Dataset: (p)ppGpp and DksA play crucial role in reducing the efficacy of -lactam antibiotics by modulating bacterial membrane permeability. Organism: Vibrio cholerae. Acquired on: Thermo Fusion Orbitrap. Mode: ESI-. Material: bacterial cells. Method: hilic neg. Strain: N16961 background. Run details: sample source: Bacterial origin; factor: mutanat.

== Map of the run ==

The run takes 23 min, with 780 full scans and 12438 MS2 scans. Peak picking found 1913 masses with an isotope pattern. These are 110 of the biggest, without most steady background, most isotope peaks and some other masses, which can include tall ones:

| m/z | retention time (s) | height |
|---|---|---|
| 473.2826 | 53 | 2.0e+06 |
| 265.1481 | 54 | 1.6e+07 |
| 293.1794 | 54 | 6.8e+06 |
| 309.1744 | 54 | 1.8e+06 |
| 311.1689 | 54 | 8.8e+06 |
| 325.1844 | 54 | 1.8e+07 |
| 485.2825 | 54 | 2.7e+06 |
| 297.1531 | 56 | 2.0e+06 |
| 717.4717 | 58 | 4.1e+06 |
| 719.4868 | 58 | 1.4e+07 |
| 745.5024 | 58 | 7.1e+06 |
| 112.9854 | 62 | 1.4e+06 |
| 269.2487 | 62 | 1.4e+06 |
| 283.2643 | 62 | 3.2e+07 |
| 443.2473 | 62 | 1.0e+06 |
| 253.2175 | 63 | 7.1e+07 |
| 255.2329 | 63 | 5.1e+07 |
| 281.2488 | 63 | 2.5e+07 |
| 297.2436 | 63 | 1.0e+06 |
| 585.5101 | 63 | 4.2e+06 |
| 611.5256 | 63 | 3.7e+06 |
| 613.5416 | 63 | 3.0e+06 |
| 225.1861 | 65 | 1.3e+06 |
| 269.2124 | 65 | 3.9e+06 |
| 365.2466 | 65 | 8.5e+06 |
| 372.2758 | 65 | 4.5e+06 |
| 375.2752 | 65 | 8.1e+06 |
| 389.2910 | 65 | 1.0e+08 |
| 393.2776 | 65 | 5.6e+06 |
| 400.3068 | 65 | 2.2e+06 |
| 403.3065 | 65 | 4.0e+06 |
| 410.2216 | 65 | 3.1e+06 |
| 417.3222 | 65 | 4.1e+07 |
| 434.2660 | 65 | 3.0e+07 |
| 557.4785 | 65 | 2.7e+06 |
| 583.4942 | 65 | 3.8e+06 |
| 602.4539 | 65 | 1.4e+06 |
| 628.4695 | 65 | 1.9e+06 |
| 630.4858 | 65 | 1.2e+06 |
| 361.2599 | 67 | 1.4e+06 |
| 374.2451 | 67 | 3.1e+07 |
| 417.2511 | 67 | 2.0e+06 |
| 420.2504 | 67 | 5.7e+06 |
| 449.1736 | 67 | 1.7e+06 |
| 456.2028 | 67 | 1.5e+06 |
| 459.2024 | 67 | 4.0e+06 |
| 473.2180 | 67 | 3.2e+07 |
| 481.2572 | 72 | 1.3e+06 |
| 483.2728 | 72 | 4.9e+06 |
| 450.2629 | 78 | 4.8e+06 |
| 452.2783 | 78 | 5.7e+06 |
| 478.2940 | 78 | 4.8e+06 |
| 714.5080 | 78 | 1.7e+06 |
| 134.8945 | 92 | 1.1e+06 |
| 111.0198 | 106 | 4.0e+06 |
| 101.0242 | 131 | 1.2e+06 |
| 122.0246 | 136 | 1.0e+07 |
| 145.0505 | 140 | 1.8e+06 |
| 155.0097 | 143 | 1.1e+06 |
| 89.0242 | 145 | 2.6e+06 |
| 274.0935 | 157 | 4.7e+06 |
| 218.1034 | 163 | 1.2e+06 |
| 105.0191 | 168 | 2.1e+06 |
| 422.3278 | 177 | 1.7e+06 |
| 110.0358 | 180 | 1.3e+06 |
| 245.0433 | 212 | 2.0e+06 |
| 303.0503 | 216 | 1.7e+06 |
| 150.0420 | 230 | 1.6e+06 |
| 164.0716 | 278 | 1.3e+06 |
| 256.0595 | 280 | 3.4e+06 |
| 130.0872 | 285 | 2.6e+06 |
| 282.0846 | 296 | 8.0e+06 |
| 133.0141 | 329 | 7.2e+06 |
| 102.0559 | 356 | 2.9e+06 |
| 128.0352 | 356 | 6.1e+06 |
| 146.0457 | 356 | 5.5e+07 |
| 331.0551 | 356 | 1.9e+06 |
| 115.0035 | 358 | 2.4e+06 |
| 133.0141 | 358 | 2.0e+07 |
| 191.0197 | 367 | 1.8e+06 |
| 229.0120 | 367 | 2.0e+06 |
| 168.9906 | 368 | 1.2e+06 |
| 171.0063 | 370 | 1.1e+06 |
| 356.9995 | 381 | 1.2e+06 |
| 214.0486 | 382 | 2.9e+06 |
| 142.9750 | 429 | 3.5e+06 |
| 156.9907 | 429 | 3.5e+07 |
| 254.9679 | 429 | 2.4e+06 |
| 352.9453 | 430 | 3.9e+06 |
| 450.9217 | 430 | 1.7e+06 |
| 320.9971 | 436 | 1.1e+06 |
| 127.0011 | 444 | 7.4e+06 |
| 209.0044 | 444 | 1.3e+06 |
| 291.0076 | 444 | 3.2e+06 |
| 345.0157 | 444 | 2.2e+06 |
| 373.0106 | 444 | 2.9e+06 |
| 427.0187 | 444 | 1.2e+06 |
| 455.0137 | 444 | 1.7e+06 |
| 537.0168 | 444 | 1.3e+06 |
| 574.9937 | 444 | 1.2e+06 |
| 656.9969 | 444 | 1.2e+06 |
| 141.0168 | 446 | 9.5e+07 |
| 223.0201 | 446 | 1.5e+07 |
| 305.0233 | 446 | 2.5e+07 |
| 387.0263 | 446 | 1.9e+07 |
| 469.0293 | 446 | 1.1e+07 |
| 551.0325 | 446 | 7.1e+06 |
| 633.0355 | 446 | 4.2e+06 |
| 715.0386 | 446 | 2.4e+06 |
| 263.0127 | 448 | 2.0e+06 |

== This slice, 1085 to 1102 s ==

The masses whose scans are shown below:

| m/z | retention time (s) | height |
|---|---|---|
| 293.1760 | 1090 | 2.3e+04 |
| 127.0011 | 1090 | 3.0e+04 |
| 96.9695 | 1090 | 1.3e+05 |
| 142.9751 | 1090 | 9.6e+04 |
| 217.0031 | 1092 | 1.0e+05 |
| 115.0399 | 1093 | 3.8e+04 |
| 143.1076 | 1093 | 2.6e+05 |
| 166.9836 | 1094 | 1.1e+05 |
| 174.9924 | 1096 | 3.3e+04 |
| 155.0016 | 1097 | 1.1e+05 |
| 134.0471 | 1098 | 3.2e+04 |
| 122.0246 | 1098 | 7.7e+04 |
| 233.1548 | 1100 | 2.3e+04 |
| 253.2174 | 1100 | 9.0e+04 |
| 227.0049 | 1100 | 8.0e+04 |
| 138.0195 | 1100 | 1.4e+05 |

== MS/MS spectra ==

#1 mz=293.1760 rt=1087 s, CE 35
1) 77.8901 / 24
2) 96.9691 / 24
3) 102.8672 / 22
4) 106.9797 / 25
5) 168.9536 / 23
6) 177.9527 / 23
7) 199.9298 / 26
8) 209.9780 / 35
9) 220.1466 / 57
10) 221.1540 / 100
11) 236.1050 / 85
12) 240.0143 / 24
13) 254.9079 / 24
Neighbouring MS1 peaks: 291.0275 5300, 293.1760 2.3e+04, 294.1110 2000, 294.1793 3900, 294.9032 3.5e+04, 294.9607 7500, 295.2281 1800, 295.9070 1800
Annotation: Composition C17H25O4-; not identified further. A better scan would help confirm this. Some main peaks are unassigned, so the spectrum may be mixed.

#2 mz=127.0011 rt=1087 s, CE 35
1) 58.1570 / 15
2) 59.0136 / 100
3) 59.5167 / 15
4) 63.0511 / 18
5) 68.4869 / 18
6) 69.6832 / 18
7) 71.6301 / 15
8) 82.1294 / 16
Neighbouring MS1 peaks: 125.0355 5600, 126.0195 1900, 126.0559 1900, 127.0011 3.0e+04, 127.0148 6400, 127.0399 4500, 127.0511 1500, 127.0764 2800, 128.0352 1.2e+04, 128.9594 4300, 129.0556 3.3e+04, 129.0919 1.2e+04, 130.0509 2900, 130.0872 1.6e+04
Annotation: Composition C3H4NaO4-; not identified further. This ion alone may not settle the call. Some main peaks are unassigned, so the spectrum may be mixed.

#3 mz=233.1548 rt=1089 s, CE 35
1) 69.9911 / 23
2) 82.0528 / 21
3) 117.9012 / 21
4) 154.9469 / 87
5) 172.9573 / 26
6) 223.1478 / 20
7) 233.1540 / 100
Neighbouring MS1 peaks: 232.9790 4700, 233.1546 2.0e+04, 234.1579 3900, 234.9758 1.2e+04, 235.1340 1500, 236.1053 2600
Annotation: Best ion formula, uncertain: C15H21O2-. Some main peaks are unassigned, so the spectrum may be mixed.

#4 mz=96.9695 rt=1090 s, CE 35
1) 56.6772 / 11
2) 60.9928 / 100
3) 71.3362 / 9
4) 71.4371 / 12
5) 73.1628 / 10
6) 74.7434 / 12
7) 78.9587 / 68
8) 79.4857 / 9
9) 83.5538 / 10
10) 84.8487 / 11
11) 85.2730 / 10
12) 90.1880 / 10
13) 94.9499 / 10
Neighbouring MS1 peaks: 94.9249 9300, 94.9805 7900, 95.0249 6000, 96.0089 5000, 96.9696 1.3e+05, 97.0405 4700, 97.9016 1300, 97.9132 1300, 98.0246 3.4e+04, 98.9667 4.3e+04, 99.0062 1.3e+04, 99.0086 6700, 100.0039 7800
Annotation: Ion CH2ClO3-, likely [M-H]- of CH3ClO3; structure open. A better scan would help confirm this. (p = 0.75).
Fragment ions:
60.9928 CHO3- loss of HCl
78.9587 CClO2- loss of H2O
Possible structures (probability):
chloromethanetriol, OC(O)(O)Cl as [M-H]- (0.25)
Carbonic acid, O=C(O)O as [M+Cl]- (0.08)
none of these (0.67)

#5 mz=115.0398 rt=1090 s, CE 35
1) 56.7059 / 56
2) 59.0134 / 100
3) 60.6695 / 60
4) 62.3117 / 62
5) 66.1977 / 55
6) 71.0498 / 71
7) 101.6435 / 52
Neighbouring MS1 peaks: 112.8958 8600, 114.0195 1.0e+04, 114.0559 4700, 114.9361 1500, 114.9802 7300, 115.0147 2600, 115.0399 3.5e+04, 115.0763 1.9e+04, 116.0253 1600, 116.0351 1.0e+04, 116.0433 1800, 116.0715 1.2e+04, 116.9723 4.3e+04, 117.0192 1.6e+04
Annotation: Ion C5H7O3-, likely [M-H]- of C5H8O3; structure open. Some main peaks are unassigned, so the spectrum may be mixed.

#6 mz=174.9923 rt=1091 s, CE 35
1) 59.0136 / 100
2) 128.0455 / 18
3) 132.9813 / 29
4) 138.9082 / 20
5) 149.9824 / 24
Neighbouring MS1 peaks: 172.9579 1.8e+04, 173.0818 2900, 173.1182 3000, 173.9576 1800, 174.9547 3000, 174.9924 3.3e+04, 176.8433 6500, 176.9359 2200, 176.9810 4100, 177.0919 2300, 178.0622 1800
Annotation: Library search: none. No formula scored well. Losses from the precursor: C2H2O to 132.9813.

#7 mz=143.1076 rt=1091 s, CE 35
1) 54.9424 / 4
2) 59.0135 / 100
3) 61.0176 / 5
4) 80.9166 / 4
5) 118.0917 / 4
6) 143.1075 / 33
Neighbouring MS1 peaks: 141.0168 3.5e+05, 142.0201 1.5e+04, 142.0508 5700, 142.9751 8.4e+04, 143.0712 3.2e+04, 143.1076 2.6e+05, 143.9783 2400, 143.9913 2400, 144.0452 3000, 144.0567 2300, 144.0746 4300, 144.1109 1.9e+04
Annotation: Ion C8H15O2-, likely [M-H]- of C8H16O2; structure open. (p = 0.85).
Fragment ions:
59.0135 C2H3O2- loss of C6H12
143.1075 C8H15O2- (precursor)
Possible structures for C8H16O2 [M-H]- (probability):
octanoate, CCCCCCCC(=O)O (0.27)
Hexyl acetate, CCCCCCOC(C)=O (0.06)
none of these (0.67)

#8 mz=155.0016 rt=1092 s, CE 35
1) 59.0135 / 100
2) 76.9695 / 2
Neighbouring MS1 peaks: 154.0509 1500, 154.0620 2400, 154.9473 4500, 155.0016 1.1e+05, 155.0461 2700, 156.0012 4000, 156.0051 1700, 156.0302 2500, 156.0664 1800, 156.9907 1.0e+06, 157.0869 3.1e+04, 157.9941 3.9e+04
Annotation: Best ion formula, uncertain: C3H7O5S-. The call may need more than this one scan. (p = 0.84).
Fragment ions:
59.0135 C2H3O2- loss of CH4O3S
Possible structures for C3H8O5S [M-H]- (probability):
LLQ, O=S(=O)(O)CC(O)CO (0.45)
2,2-dihydroxypropane-1-sulfonic acid, CC(O)(O)CS(=O)(=O)O (0.03)
none of these (0.52)

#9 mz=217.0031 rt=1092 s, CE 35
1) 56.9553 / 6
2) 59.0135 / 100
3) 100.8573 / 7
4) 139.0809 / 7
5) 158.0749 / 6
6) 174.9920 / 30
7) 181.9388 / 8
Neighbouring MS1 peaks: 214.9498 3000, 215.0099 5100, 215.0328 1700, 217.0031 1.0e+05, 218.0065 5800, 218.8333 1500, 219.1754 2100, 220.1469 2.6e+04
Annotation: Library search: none. Formula candidates: C4H11O6P2- 0.20; C5H5N4O4S- 0.09. Losses from the precursor: C2H2O to 174.9920.

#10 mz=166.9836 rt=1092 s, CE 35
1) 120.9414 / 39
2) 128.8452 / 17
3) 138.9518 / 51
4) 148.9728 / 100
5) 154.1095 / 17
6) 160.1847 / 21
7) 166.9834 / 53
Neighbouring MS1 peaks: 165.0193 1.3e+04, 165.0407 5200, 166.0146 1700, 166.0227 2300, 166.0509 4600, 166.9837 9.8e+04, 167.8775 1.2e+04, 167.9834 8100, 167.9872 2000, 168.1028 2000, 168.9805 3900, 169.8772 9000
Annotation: Likely inorganic or metal-containing ion. A better scan would help confirm this. (p = 0.78)

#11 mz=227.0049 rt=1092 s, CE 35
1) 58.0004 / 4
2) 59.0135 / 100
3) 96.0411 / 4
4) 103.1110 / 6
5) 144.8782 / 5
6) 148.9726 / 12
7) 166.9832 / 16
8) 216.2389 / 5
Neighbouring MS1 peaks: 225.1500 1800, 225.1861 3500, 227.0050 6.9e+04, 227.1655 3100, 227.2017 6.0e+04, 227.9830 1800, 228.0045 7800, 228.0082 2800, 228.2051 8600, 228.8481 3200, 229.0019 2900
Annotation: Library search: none. No formula scored well. Losses from the precursor: C2H4O2 to 166.9832.

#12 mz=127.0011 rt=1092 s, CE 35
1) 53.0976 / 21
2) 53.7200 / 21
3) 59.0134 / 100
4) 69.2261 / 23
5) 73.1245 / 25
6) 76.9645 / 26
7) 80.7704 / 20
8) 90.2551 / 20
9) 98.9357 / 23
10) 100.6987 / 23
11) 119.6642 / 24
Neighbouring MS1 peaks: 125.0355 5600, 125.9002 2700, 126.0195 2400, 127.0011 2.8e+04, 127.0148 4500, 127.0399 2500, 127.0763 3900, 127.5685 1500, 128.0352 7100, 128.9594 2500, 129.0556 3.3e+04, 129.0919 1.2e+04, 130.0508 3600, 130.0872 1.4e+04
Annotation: Composition C3H4NaO4-; not identified further. This ion alone may not settle the call. Some main peaks are unassigned, so the spectrum may be mixed.

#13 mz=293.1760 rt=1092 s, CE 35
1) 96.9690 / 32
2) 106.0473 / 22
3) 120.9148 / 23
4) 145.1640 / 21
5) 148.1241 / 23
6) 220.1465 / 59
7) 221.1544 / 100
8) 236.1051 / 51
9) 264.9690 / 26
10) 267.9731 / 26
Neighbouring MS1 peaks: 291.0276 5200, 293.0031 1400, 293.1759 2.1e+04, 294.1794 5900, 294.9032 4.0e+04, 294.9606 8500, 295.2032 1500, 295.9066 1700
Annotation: Composition C17H25O4-; not identified further. A better scan would help confirm this. (p = 0.96).
Fragment ions:
220.1465 C14H20O2-•
221.1544 C14H21O2- loss of C3H4O2
236.1051 C13H16O4-•

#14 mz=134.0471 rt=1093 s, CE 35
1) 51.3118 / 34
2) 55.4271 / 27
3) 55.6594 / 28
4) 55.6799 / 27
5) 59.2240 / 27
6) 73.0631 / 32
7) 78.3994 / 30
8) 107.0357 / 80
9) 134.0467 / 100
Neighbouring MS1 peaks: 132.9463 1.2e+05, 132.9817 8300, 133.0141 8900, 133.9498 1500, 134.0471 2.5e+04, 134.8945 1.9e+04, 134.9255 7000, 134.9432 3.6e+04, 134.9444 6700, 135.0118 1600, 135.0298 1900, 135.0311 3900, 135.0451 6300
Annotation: Best ion formula, uncertain: C5H4N5-. A better scan would help confirm this. Some main peaks are unassigned, so the spectrum may be mixed.

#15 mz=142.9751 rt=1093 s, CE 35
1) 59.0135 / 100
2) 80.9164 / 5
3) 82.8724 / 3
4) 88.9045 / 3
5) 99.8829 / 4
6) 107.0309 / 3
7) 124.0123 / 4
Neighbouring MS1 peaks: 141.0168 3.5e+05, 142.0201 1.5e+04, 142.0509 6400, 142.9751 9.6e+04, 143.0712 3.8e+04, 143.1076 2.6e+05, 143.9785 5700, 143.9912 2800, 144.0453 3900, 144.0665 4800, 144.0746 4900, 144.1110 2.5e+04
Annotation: Best ion formula, uncertain: C2H4ClO5-. This ion alone may not settle the call. (p = 0.81) The spectrum may be mixed.

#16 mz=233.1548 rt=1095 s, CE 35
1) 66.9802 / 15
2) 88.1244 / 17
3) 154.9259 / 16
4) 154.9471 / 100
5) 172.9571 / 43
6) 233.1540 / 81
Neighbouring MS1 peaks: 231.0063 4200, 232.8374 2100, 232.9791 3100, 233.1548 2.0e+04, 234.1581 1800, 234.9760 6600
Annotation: Best ion formula, uncertain: C15H21O2-. A better scan would help confirm this. Some main peaks are unassigned, so the spectrum may be mixed.

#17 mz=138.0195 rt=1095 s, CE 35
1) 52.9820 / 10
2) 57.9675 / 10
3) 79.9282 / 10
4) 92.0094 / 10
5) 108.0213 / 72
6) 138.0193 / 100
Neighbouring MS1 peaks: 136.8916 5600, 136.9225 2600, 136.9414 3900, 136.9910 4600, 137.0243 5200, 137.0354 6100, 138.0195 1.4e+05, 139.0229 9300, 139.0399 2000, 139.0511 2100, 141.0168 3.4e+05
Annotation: Ion C6H4NO3-, likely [M-H]- of C6H5NO3; structure open.

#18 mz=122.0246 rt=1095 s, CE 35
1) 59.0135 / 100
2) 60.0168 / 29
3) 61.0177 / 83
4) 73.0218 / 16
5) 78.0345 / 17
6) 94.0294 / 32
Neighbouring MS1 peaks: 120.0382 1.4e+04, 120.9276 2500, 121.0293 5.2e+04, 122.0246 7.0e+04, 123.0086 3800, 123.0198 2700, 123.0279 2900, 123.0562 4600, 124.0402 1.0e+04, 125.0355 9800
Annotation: Ion C6H4NO2-, likely [M-H]- of C6H5NO2; structure open.

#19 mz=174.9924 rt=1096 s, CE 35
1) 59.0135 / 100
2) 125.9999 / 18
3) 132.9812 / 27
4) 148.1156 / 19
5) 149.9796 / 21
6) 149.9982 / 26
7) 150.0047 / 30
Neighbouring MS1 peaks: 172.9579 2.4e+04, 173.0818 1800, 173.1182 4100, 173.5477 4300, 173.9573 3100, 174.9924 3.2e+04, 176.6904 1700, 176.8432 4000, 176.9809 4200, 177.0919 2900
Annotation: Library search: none. No formula scored well. Losses from the precursor: C2H2O to 132.9812.

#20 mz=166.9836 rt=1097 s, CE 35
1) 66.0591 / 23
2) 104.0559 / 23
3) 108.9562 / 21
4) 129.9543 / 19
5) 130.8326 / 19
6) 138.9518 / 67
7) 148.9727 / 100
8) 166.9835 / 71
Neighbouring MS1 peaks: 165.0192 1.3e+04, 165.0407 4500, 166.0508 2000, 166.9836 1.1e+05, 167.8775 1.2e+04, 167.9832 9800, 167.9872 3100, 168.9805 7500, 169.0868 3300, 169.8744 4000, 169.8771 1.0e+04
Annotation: Likely inorganic or metal-containing ion. A better scan would help confirm this. (p = 0.78)

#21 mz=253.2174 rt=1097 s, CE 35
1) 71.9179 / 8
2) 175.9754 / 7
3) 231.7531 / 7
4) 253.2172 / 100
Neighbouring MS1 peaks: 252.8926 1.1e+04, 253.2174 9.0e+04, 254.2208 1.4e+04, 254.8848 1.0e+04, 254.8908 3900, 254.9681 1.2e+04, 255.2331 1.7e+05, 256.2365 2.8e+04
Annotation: Best ion formula, uncertain: C16H29O2-.

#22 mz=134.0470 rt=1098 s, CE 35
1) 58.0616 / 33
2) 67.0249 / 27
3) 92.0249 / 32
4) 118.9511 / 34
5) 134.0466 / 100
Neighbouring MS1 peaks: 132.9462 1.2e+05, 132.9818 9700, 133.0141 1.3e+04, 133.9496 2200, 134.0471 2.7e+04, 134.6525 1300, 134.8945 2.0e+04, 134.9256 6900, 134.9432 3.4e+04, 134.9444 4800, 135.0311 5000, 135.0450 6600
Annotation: Best ion formula, uncertain: C5H4N5-.

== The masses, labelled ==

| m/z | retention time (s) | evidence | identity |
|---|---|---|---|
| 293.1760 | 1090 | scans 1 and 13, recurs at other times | probably C17H25O4- (the spectrum may be mixed) (perhaps background, or a peak's tail) |
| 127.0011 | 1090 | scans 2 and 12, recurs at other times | probably C3H4NaO4- (the spectrum may be mixed) (perhaps background, or a peak's tail) |
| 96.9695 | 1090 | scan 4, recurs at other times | probably CH3ClO3 [M-H]- (perhaps background, or a peak's tail) |
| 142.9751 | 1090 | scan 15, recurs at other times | tentatively C2H4ClO5- (the spectrum may be mixed) (perhaps background, or a peak's tail) |
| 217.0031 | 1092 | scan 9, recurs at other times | unknown (perhaps background, or a peak's tail) |
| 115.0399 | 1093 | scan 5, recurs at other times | probably C5H8O3 [M-H]- (the spectrum may be mixed) (perhaps background, or a peak's tail) |
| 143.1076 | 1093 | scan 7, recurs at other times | probably C8H16O2 [M-H]- (perhaps background, or a peak's tail) |
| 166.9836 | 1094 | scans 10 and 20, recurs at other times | probably an inorganic or metal-containing ion (perhaps background, or a peak's tail) |
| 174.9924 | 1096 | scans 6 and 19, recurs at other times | unknown (perhaps background, or a peak's tail) |
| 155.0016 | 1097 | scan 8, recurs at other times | tentatively C3H7O5S- (perhaps background, or a peak's tail) |
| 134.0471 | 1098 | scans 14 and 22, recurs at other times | tentatively C5H4N5- (the spectrum may be mixed) (perhaps background, or a peak's tail) |
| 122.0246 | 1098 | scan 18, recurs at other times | probably C6H5NO2 [M-H]- (perhaps background, or a peak's tail) |
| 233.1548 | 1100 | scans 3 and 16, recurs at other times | tentatively C15H21O2- (the spectrum may be mixed) (perhaps background, or a peak's tail) |
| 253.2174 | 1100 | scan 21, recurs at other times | tentatively C16H29O2- (perhaps background, or a peak's tail) |
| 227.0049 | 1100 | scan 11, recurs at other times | unknown (perhaps background, or a peak's tail) |
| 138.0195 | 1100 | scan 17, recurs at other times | probably C6H5NO3 [M-H]- (perhaps background, or a peak's tail) |